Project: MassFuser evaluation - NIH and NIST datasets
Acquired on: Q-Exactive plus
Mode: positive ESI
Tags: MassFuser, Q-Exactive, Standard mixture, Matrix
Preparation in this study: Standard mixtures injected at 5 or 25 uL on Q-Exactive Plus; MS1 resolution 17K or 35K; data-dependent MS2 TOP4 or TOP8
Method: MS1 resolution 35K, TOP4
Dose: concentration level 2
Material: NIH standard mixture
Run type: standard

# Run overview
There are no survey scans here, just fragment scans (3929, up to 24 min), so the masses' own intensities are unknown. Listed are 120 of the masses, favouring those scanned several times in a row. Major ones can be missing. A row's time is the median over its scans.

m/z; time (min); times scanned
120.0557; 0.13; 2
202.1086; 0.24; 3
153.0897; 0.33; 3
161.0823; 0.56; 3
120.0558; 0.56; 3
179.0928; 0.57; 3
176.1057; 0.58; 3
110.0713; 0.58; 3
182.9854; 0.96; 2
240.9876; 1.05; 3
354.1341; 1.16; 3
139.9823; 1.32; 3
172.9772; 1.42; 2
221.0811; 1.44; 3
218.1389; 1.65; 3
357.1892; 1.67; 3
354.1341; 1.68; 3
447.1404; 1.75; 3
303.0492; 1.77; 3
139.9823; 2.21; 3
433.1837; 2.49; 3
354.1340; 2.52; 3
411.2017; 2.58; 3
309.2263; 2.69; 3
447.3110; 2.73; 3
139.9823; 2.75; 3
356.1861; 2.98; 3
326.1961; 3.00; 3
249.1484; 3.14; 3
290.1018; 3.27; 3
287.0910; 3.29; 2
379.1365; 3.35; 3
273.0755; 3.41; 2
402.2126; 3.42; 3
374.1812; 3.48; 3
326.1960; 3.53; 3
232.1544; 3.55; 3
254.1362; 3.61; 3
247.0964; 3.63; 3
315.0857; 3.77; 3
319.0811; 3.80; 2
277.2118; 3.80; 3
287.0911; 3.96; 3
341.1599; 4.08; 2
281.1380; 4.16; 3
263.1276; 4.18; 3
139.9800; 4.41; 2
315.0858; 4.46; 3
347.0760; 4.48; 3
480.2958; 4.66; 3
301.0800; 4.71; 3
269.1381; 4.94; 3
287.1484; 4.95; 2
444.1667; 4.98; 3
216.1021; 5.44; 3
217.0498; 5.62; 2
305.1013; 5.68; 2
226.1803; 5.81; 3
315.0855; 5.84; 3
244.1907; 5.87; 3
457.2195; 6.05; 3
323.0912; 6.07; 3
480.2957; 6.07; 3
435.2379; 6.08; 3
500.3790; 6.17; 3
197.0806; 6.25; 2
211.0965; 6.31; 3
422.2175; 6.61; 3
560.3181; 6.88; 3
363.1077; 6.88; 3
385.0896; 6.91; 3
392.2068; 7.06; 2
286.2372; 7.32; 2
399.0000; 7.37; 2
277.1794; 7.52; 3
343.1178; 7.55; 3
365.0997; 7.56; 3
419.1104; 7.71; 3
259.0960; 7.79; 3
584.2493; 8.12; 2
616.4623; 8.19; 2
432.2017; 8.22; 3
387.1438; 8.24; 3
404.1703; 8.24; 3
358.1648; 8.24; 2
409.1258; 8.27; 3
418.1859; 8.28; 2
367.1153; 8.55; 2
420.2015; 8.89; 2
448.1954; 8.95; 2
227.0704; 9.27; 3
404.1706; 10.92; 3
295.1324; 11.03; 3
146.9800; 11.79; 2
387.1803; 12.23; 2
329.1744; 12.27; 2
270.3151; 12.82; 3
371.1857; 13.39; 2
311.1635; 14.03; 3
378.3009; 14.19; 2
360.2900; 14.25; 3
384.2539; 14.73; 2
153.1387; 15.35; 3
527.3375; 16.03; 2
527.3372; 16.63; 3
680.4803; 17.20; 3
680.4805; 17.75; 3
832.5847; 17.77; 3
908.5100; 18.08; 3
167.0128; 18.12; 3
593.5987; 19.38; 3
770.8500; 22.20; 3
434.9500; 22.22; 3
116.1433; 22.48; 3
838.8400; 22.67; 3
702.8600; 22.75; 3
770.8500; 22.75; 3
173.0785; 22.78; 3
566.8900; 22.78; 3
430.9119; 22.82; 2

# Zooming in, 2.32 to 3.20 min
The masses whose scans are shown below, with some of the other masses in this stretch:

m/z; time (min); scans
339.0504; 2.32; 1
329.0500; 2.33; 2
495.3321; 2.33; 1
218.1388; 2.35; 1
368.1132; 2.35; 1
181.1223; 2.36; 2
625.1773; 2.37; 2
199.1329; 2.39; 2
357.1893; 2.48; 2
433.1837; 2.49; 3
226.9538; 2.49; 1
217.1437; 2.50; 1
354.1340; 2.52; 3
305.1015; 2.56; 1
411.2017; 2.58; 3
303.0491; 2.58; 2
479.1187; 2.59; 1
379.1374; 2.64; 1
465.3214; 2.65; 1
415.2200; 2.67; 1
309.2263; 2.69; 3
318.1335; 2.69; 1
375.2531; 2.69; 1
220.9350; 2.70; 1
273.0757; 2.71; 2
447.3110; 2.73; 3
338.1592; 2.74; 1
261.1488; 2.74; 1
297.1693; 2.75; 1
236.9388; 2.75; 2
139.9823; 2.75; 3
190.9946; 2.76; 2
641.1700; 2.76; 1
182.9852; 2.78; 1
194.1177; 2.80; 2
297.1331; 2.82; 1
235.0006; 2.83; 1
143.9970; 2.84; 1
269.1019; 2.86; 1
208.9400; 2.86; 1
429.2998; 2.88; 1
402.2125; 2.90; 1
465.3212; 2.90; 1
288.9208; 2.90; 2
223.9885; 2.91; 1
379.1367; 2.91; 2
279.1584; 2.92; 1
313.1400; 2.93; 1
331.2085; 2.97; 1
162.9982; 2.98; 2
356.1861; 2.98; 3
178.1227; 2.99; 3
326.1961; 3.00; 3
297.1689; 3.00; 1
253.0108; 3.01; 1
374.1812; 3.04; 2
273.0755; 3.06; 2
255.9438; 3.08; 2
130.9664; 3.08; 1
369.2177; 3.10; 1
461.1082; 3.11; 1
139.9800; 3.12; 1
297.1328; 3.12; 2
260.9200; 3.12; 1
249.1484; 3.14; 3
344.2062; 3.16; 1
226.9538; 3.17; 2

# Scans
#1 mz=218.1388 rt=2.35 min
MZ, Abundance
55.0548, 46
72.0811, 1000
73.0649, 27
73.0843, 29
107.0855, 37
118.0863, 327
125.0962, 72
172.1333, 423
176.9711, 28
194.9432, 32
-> Ion formula C10H20NO4+; adduct and structure open. Confidence 1.00. Likely class: Carboxylic acids and derivatives.
Annotated peaks: 55.0548: C4H7+ | 72.0811: C4H10N+ | 118.0863: C5H12NO2+ | 125.0962: C8H13O+ (loss of C2H7NO3) | 172.1333: C9H18NO2+ (loss of CH2O2)

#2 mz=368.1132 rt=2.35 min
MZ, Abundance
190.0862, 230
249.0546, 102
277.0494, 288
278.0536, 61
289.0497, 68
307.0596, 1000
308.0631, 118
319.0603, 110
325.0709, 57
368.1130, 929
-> Level 2: Bicuculline | C20H17NO6 | [M+H]+ | c12cc3c(cc1CCN(C)C2C1OC(=O)c2c1ccc1c2OCO1)OCO3.
Annotated peaks: 190.0862: C11H12NO2+ | 249.0546: C16H9O3+ | 277.0494: C17H9O4+ (loss of C3H9NO2) | 307.0596: C18H11O5+ (loss of C2H7NO) | 319.0603: C19H11O5+ | 325.0709: C18H13O6+ (loss of C2H5N) | 368.1130: precursor

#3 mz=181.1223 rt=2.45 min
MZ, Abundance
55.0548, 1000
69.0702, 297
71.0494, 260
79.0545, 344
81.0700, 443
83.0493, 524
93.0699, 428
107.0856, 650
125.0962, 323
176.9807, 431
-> Ion formula C11H17O2+; adduct and structure open. Confidence 1.00.
Annotated peaks: 55.0548: C4H7+ | 69.0702: C5H9+ | 71.0494: C4H7O+ | 79.0545: C6H7+ | 81.0700: C6H9+ | 83.0493: C5H7O+ (loss of C6H10O) | 93.0699: C7H9+ (loss of C4H8O2) | 107.0856: C8H11+ (loss of C3H6O2) | 125.0962: C8H13O+ (loss of C3H4O)

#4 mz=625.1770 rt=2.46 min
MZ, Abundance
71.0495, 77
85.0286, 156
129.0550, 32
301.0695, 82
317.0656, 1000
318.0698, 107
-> [M+H]+, C28H32O16, COc1cc(-c2oc3cc(O)cc(O)c3c(=O)c2OC2OC(COC3OC(C)C(O)C(O)C3O)C(O)C(O)C2O)ccc1O, isorhamnetin-3-O-rutinoside [level 2] No standard was run, so an isomer is possible. Compound class: Flavonoids.
Annotated peaks: 71.0495: C4H7O+ | 85.0286: C4H5O2+ | 129.0550: C6H9O3+ | 317.0656: C16H13O7+

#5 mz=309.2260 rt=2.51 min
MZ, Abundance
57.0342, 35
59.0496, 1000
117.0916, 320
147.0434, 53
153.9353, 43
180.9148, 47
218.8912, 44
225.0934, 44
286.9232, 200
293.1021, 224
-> C15H33O6+; most likely C15H32O6 as [M+H]+. No structure assigned. Confidence 0.95. Likely class: Organooxygen compounds.
Structure candidates for C15H32O6 [M+H]+, most likely first: PPG (5), CC(O)COC(C)COC(C)COC(C)COC(C)CO (0.28) | CC(O)COCC(C)OC(C)COCC(C)OC(C)CO (0.08) | CC(O)COC(C)COCC(C)OCC(C)OCC(C)O (0.04) | OCCCOCCCOCCCOCCCOCCCO (0.03) | something else (0.57)
Annotated peaks: 59.0496: C3H7O+ | 117.0916: C6H13O2+

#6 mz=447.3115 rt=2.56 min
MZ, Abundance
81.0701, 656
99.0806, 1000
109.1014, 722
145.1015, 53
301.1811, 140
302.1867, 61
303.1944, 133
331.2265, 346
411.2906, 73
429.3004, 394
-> Level 2: Ecdysone | C27H44O6 | [M+H-H2O]+ | OC1CC2C(=O)C=C3C(CCC4(C)C(C(C)C(O)CCC(C)(C)O)CCC34O)C2(C)CC1O.
Annotated peaks: 81.0701: C6H9+ | 99.0806: C6H11O+ | 109.1014: C8H13+ | 145.1015: C11H13+ | 301.1811: C19H25O3+ | 303.1944: C19H27O3+ | 331.2265: C21H31O3+ | 411.2906: C27H39O3+ (loss of 2 H2O) | 429.3004: C27H41O4+ (loss of H2O)

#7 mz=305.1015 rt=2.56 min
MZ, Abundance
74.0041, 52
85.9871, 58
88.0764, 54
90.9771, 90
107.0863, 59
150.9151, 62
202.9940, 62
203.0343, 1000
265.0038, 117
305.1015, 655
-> Ion formula probably C16H17O6+. Confidence 0.62.
Structure candidates for C16H16O6 [M+H]+, most likely first: Oxypeucedanin, CC(C)(O)C(O)COc1c2ccoc2cc2oc(=O)ccc12 (0.46) | something else (0.54)
Annotated peaks: 107.0863: C8H11+ | 203.0343: C11H7O4+ | 305.1015: precursor

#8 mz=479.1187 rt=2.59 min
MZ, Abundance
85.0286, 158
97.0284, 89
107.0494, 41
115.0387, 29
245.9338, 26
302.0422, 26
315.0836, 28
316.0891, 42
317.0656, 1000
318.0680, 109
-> Isorhamnetin-3-O-glucoside, C22H22O12, [M+H]+, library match (level 2). SMILES COc1cc(-c2oc3cc(O)cc(O)c3c(=O)c2OC2OC(CO)C(O)C(O)C2O)ccc1O Could also be Rhamnetin 3-galactoside (COc1cc(O)c2c(=O)c(OC3OC(CO)C(O)C(O)C3O)c(-c3ccc(O)c(O)c3)oc2c1).
Annotated peaks: 85.0286: C4H5O2+ | 97.0284: C5H5O2+ | 317.0656: C16H13O7+

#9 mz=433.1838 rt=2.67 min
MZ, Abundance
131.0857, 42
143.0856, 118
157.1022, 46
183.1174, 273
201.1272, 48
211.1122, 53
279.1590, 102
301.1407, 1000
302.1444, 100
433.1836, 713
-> C21H30NaO8+; most likely C21H30O8 as [M+Na]+. No structure assigned. Confidence 0.98. Likely class: Prenol lipids.
Annotated peaks: 131.0857: C10H11+ | 143.0856: C11H11+ | 157.1022: C12H13+ | 183.1174: C14H15+ | 201.1272: C14H17O+ | 211.1122: C15H15O+ | 279.1590: C16H23O4+ | 301.1407: C16H22NaO4+ | 433.1836: precursor

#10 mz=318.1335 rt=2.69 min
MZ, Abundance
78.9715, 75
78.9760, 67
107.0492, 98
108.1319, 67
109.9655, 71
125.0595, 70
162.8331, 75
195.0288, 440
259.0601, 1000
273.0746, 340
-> Ion formula C17H20NO5+; adduct and structure open. Confidence 0.94.
Annotated peaks: 107.0492: C7H7O+ | 125.0595: C7H9O2+ | 195.0288: C9H7O5+ | 259.0601: C14H11O5+ (loss of C3H9N)

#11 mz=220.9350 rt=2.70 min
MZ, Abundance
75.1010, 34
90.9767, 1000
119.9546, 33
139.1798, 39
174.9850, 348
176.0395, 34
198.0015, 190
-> Likely inorganic or metal-containing ion. This scan alone may not settle the call. Confidence 0.78.

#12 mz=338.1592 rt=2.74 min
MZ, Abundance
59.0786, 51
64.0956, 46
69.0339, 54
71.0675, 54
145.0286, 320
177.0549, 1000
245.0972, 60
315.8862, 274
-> Fragments with one fitting formula: 69.0339 C4H5O+. Tentative formulas, best first: C17H24NO6+, score 0.44.

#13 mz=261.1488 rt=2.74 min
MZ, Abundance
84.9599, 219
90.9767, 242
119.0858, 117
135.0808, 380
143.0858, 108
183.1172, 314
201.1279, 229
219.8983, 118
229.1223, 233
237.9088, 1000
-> Ion formula probably C16H21O3+. Some main peaks are unassigned, so the spectrum may be mixed.

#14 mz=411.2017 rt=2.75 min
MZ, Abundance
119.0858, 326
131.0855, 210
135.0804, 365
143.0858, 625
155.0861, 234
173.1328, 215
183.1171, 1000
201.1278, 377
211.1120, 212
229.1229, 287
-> [M+H]+ of C21H30O8; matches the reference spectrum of C=CC1(C)CC(OC(=O)C(=C)C(O)CO)C(C(=C)C(=O)OC)C(O)C1C(=C)CO. (Lipids and lipid-like molecules / Prenol lipids).
Annotated peaks: 119.0858: C9H11+ | 131.0855: C10H11+ | 135.0804: C9H11O+ | 143.0858: C11H11+ | 155.0861: C12H11+ | 173.1328: C13H17+ | 183.1171: C14H15+ | 201.1278: C14H17O+ | 211.1120: C15H15O+ | 229.1229: C15H17O2+

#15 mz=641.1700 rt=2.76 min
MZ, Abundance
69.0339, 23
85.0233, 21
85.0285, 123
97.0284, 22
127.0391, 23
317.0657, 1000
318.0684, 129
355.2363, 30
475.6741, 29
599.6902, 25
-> C28H33O17+; most likely C28H32O17 as [M+H]+. No structure assigned. Confidence 0.97.
Annotated peaks: 85.0285: C4H5O2+ | 317.0657: C16H13O7+

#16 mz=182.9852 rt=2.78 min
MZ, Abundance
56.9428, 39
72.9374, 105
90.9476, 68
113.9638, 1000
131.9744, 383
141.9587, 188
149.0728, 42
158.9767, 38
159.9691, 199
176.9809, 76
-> Likely inorganic or metal-containing ion. Confidence 0.80.

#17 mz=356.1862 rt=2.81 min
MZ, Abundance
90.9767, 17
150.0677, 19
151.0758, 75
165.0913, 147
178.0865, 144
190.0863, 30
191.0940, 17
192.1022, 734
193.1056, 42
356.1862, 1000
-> Neutral formula C21H25NO4 ([M+H]+); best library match Tetrahydropalmatine, SMILES COc1cc2c(cc1OC)C1Cc3ccc(OC)c(OC)c3CN1CC2.
Annotated peaks: 151.0758: C9H11O2+ | 165.0913: C10H13O2+ | 190.0863: C11H12NO2+ | 192.1022: C11H14NO2+ | 356.1862: precursor

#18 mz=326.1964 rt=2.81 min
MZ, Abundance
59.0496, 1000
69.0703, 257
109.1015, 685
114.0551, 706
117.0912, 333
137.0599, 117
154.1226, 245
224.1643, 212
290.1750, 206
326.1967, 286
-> Ion formula C17H28NO5+; adduct and structure open. Confidence 0.99.
Annotated peaks: 59.0496: C3H7O+ | 69.0703: C5H9+ | 109.1015: C8H13+ | 114.0551: C5H8NO2+ | 117.0912: C6H13O2+ | 137.0599: C8H9O2+ | 154.1226: C9H16NO+ | 224.1643: C13H22NO2+ | 290.1750: C17H24NO3+ (loss of 2 H2O) | 326.1967: precursor

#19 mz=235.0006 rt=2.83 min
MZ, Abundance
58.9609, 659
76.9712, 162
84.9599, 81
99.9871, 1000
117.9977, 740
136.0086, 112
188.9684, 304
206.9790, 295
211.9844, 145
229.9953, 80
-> Likely inorganic or metal-containing ion. Confidence 0.80.

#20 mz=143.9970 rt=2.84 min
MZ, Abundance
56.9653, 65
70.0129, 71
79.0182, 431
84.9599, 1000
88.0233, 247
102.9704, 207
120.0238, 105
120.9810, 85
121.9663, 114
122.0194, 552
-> Likely inorganic or metal-containing ion. This scan alone may not settle the call. Confidence 0.78.

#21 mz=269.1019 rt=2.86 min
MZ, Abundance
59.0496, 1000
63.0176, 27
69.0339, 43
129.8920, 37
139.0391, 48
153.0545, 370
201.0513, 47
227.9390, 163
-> C13H17O6+; most likely C13H16O6 as [M+H]+. No structure assigned. Confidence 0.87.
Annotated peaks: 59.0496: C3H7O+ | 69.0339: C4H5O+ | 139.0391: C7H7O3+ | 153.0545: C8H9O3+

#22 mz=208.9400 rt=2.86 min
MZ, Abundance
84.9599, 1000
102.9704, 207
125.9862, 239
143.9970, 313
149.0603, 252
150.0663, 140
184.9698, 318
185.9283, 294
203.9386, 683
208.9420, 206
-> Likely inorganic or metal-containing ion. Confidence 0.80.

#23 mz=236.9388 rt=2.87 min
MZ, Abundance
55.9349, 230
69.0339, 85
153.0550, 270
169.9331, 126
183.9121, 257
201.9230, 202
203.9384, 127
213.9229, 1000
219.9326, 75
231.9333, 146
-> Likely inorganic or metal-containing ion. Confidence 0.80.

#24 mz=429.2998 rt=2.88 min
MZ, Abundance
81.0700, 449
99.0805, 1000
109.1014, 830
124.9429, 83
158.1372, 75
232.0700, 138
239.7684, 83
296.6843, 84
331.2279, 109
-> [M+H-2H2O]+ of C27H44O6; best candidate, uncertain: Ecdysone, CC(C(O)CCC(C)(C)O)C1CCC2(O)C3=CC(=O)C4CC(O)C(O)CC4(C)C3CCC12C. Confidence 0.65.
Structure candidates for C27H44O6 [M+H-2H2O]+, most likely first: Ecdysone, CC(C(O)CCC(C)(C)O)C1CCC2(O)C3=CC(=O)C4CC(O)C(O)CC4(C)C3CCC12C (0.65) | something else (0.35)
Annotated peaks: 81.0700: C6H9+ | 99.0805: C6H11O+ | 109.1014: C8H13+ | 331.2279: C21H31O3+ (loss of C6H10O)

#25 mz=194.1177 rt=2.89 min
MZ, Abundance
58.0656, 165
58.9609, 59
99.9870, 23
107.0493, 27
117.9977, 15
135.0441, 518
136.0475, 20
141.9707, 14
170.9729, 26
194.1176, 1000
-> [M]+ of C11H16NO2; best candidate, uncertain: (4-carboxyphenyl)methyl-trimethylazanium, C[N+](C)(C)Cc1ccc(C(=O)O)cc1. Confidence 0.56.
Structure candidates for C11H16NO2 [M]+, most likely first: (4-carboxyphenyl)methyl-trimethylazanium, C[N+](C)(C)Cc1ccc(C(=O)O)cc1 (0.56) | (3-carboxyphenyl)methyl-trimethylazanium, C[N+](C)(C)Cc1cccc(C(=O)O)c1 (0.06) | something else (0.38)
Annotated peaks: 58.0656: C3H8N+ | 107.0493: C7H7O+ (loss of C4H9NO) | 135.0441: C8H7O2+ (loss of C3H9N) | 194.1176: precursor

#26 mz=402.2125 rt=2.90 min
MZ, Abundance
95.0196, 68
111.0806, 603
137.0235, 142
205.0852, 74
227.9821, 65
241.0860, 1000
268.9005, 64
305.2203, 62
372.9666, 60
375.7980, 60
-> Ion formula C19H32NO8+; adduct and structure open. This scan alone may not settle the call. Some main peaks are unassigned, so the spectrum may be mixed.

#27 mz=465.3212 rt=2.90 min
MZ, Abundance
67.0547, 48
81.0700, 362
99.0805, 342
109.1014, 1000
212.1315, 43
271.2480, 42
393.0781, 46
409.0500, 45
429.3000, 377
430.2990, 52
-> Comes out with scan 24, and together they fit one molecule, C27H44O6, as [M+H-2H2O]+ there and [M+H]+ here. Likely Ecdysone, CC(C(O)CCC(C)(C)O)C1CCC2(O)C3=CC(=O)C4CC(O)C(O)CC4(C)C3CCC12C (C27H44O6, [M+H]+). Confidence 0.73. Likely class: Steroids and steroid derivatives.
Structure candidates for C27H44O6 [M+H]+, most likely first: Ecdysone, CC(C(O)CCC(C)(C)O)C1CCC2(O)C3=CC(=O)C4CC(O)C(O)CC4(C)C3CCC12C (0.73) | CC(C)(O)CCC(O)C(C)(O)C1CCC2C3=CC(=O)C4CC(O)C(O)CC4(C)C3CCC21C (0.08) | CC(C(O)CCC(C)(C)O)C1CCC2C3=CC(=O)C4CC(O)C(O)CC4(C)C3C(O)CC21C (0.06) | something else (0.13)
Annotated peaks: 67.0547: C5H7+ | 81.0700: C6H9+ | 99.0805: C6H11O+ | 109.1014: C8H13+ | 429.3000: C27H41O4+ (loss of 2 H2O)

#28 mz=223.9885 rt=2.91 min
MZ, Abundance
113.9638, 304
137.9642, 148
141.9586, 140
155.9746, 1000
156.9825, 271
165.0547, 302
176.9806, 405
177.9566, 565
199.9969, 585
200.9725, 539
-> Likely inorganic or metal-containing ion. Confidence 0.80.

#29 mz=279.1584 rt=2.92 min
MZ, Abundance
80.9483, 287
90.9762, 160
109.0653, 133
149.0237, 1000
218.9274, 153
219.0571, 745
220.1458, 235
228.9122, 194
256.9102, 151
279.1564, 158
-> Ion formula probably C16H23O4+. This scan alone may not settle the call.

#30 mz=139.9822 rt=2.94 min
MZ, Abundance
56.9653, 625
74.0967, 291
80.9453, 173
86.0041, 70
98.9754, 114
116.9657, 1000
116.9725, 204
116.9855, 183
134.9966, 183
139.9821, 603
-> Likely inorganic or metal-containing ion. Confidence 0.80.

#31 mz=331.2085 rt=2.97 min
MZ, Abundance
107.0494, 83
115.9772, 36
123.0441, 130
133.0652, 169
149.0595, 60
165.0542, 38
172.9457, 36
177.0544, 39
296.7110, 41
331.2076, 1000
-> [M+Na]+ of C15H32O6; best candidate, uncertain: PPG (5), CC(O)COC(C)COC(C)COC(C)COC(C)CO. This ion alone may not settle the call. Confidence 0.50.
Annotated peaks: 107.0494: C7H7O+ | 123.0441: C7H7O2+ | 133.0652: C9H9O+ | 331.2076: precursor

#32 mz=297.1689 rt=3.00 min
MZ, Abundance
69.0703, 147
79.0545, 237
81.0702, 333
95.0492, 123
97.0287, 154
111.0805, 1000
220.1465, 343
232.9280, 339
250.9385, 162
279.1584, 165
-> Ion formula probably C16H25O5+. Confidence 0.53.
Annotated peaks: 69.0703: C5H9+ | 79.0545: C6H7+ | 81.0702: C6H9+ | 95.0492: C6H7O+ | 97.0287: C5H5O2+ | 111.0805: C7H11O+ | 220.1465: C14H20O2+• | 279.1584: C16H23O4+ (loss of H2O)

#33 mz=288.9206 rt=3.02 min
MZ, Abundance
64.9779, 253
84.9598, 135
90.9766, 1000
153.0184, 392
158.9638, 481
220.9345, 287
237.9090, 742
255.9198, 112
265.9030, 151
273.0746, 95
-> Likely inorganic or metal-containing ion. Confidence 0.80.

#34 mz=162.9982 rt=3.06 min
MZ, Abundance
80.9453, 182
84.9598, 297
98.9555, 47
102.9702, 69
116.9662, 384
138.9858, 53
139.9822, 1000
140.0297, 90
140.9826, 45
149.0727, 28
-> Likely inorganic or metal-containing ion. This scan alone may not settle the call. Confidence 0.78.

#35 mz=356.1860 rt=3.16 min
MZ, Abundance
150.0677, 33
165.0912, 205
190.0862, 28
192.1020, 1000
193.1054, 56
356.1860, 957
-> [M+H]+ of Tetrahydropalmatine (C21H25NO4); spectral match. COc1cc2c(cc1OC)C1Cc3ccc(OC)c(OC)c3CN1CC2. Compound class: Alkaloids and derivatives > Protoberberine alkaloids and derivatives.
Annotated peaks: 165.0912: C10H13O2+ | 190.0862: C11H12NO2+ | 192.1020: C11H14NO2+ | 356.1860: precursor

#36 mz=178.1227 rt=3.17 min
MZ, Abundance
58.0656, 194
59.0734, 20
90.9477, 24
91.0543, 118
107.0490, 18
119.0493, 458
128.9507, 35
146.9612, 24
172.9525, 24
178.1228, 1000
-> Ion formula C11H16NO+; adduct and structure open. Confidence 1.00.
Structure candidates for C11H16NO [M]+, most likely first: (3-formylphenyl)methyl-trimethylazanium, C[N+](C)(C)Cc1cccc(C=O)c1 (0.34) | (2-formylphenyl)methyl-trimethylazanium, C[N+](C)(C)Cc1ccccc1C=O (0.27) | trimethyl(phenacyl)azanium, C[N+](C)(C)CC(=O)c1ccccc1 (0.16) | (4-formylphenyl)methyl-trimethylazanium, C[N+](C)(C)Cc1ccc(C=O)cc1 (0.04) | something else (0.19)
Annotated peaks: 58.0656: C3H8N+ | 91.0543: C7H7+ (loss of C4H9NO) | 119.0493: C8H7O+ (loss of C3H9N) | 178.1228: precursor

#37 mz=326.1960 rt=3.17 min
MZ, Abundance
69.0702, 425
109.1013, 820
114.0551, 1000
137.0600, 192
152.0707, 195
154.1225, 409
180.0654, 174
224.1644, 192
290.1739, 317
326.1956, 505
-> Ion formula C17H28NO5+; adduct and structure open. Confidence 1.00.
Annotated peaks: 69.0702: C5H9+ | 109.1013: C8H13+ | 114.0551: C5H8NO2+ | 137.0600: C8H9O2+ | 152.0707: C8H10NO2+ | 154.1225: C9H16NO+ | 180.0654: C9H10NO3+ | 224.1644: C13H22NO2+ | 326.1956: precursor

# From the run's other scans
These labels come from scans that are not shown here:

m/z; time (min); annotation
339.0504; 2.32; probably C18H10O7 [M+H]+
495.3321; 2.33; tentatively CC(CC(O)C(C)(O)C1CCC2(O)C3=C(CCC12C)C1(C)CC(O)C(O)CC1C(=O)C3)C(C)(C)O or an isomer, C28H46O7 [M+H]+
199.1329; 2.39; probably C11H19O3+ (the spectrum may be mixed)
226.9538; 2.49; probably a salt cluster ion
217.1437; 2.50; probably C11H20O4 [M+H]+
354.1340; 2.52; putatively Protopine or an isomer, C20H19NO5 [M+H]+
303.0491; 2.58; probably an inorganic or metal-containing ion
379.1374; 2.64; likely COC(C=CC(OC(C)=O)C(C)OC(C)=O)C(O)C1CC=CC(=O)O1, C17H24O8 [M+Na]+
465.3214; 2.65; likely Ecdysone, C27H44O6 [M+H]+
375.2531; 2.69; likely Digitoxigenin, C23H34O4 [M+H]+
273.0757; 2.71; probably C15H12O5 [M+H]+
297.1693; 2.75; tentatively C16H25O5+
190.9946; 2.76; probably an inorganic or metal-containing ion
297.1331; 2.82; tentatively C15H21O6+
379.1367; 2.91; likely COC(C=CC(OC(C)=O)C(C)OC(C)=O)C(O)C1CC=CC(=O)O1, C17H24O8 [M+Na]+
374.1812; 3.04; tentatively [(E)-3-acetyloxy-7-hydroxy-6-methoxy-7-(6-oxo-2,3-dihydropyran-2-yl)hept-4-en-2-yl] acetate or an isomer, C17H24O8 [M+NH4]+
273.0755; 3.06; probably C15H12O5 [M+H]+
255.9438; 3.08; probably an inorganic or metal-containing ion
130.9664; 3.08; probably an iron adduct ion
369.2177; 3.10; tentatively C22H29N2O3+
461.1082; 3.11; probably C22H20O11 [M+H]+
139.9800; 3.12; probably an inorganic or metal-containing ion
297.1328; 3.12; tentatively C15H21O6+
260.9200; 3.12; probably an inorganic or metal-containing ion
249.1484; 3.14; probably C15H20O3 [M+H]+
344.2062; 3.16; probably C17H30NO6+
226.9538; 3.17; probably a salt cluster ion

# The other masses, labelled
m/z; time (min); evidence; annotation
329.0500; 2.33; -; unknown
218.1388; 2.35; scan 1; C10H20NO4+
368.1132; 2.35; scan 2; putatively Bicuculline, C20H17NO6 [M+H]+
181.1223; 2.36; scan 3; C11H17O2+
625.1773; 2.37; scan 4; putatively isorhamnetin-3-O-rutinoside or an isomer, C28H32O16 [M+H]+
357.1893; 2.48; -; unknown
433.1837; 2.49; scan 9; probably C21H30O8 [M+Na]+
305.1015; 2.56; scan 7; tentatively C16H17O6+
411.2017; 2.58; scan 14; putatively C=CC1(C)CC(OC(=O)C(=C)C(O)CO)C(C(=C)C(=O)OC)C(O)C1C(=C)CO, C21H30O8 [M+H]+
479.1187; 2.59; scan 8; putatively Isorhamnetin-3-O-glucoside or an isomer, C22H22O12 [M+H]+
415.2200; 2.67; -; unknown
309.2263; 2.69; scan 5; probably C15H32O6 [M+H]+
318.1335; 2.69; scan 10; C17H20NO5+
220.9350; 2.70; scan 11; probably an inorganic or metal-containing ion
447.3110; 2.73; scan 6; putatively Ecdysone, C27H44O6 [M+H-H2O]+
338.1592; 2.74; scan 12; unknown
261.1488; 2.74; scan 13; tentatively C16H21O3+ (the spectrum may be mixed)
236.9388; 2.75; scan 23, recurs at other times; probably an inorganic or metal-containing ion (perhaps background, or a peak's tail)
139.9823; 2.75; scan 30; probably an inorganic or metal-containing ion
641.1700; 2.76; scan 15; probably C28H32O17 [M+H]+
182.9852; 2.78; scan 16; probably an inorganic or metal-containing ion
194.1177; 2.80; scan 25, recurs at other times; tentatively (4-carboxyphenyl)methyl-trimethylazanium, C11H16NO2 [M]+, usually a lab contaminant (perhaps background, or a peak's tail)
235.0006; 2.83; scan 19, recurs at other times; probably an inorganic or metal-containing ion (perhaps background, or a peak's tail)
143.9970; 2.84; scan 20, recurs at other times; probably an inorganic or metal-containing ion (perhaps background, or a peak's tail)
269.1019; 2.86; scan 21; probably C13H16O6 [M+H]+
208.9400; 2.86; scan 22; probably an inorganic or metal-containing ion
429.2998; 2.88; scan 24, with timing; probably [M+H-2H2O]+ of the molecule that gives 465.3212 (likely Ecdysone)
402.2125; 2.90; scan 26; probably C19H32NO8+ (the spectrum may be mixed)
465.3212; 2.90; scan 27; likely Ecdysone, C27H44O6 [M+H]+
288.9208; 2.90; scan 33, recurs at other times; probably an inorganic or metal-containing ion (perhaps background, or a peak's tail)
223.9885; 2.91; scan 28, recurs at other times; probably an inorganic or metal-containing ion (perhaps background, or a peak's tail)
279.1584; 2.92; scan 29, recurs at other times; tentatively C16H23O4+ (perhaps background, or a peak's tail)
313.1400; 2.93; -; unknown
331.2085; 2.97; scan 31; tentatively PPG (5), C15H32O6 [M+Na]+, usually a lab contaminant
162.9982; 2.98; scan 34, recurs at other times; probably an inorganic or metal-containing ion (perhaps background, or a peak's tail)
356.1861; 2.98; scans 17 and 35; putatively Tetrahydropalmatine, C21H25NO4 [M+H]+
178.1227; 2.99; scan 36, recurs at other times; C11H16NO+ (perhaps background, or a peak's tail)
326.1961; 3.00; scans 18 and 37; C17H28NO5+
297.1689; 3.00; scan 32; tentatively C16H25O5+
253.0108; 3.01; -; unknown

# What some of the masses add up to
- At 2.90 min, 2 masses probably come from one molecule, likely Ecdysone (C27H44O6): 465.3212 [M+H]+ and 429.2998 [M+H-2H2O]+.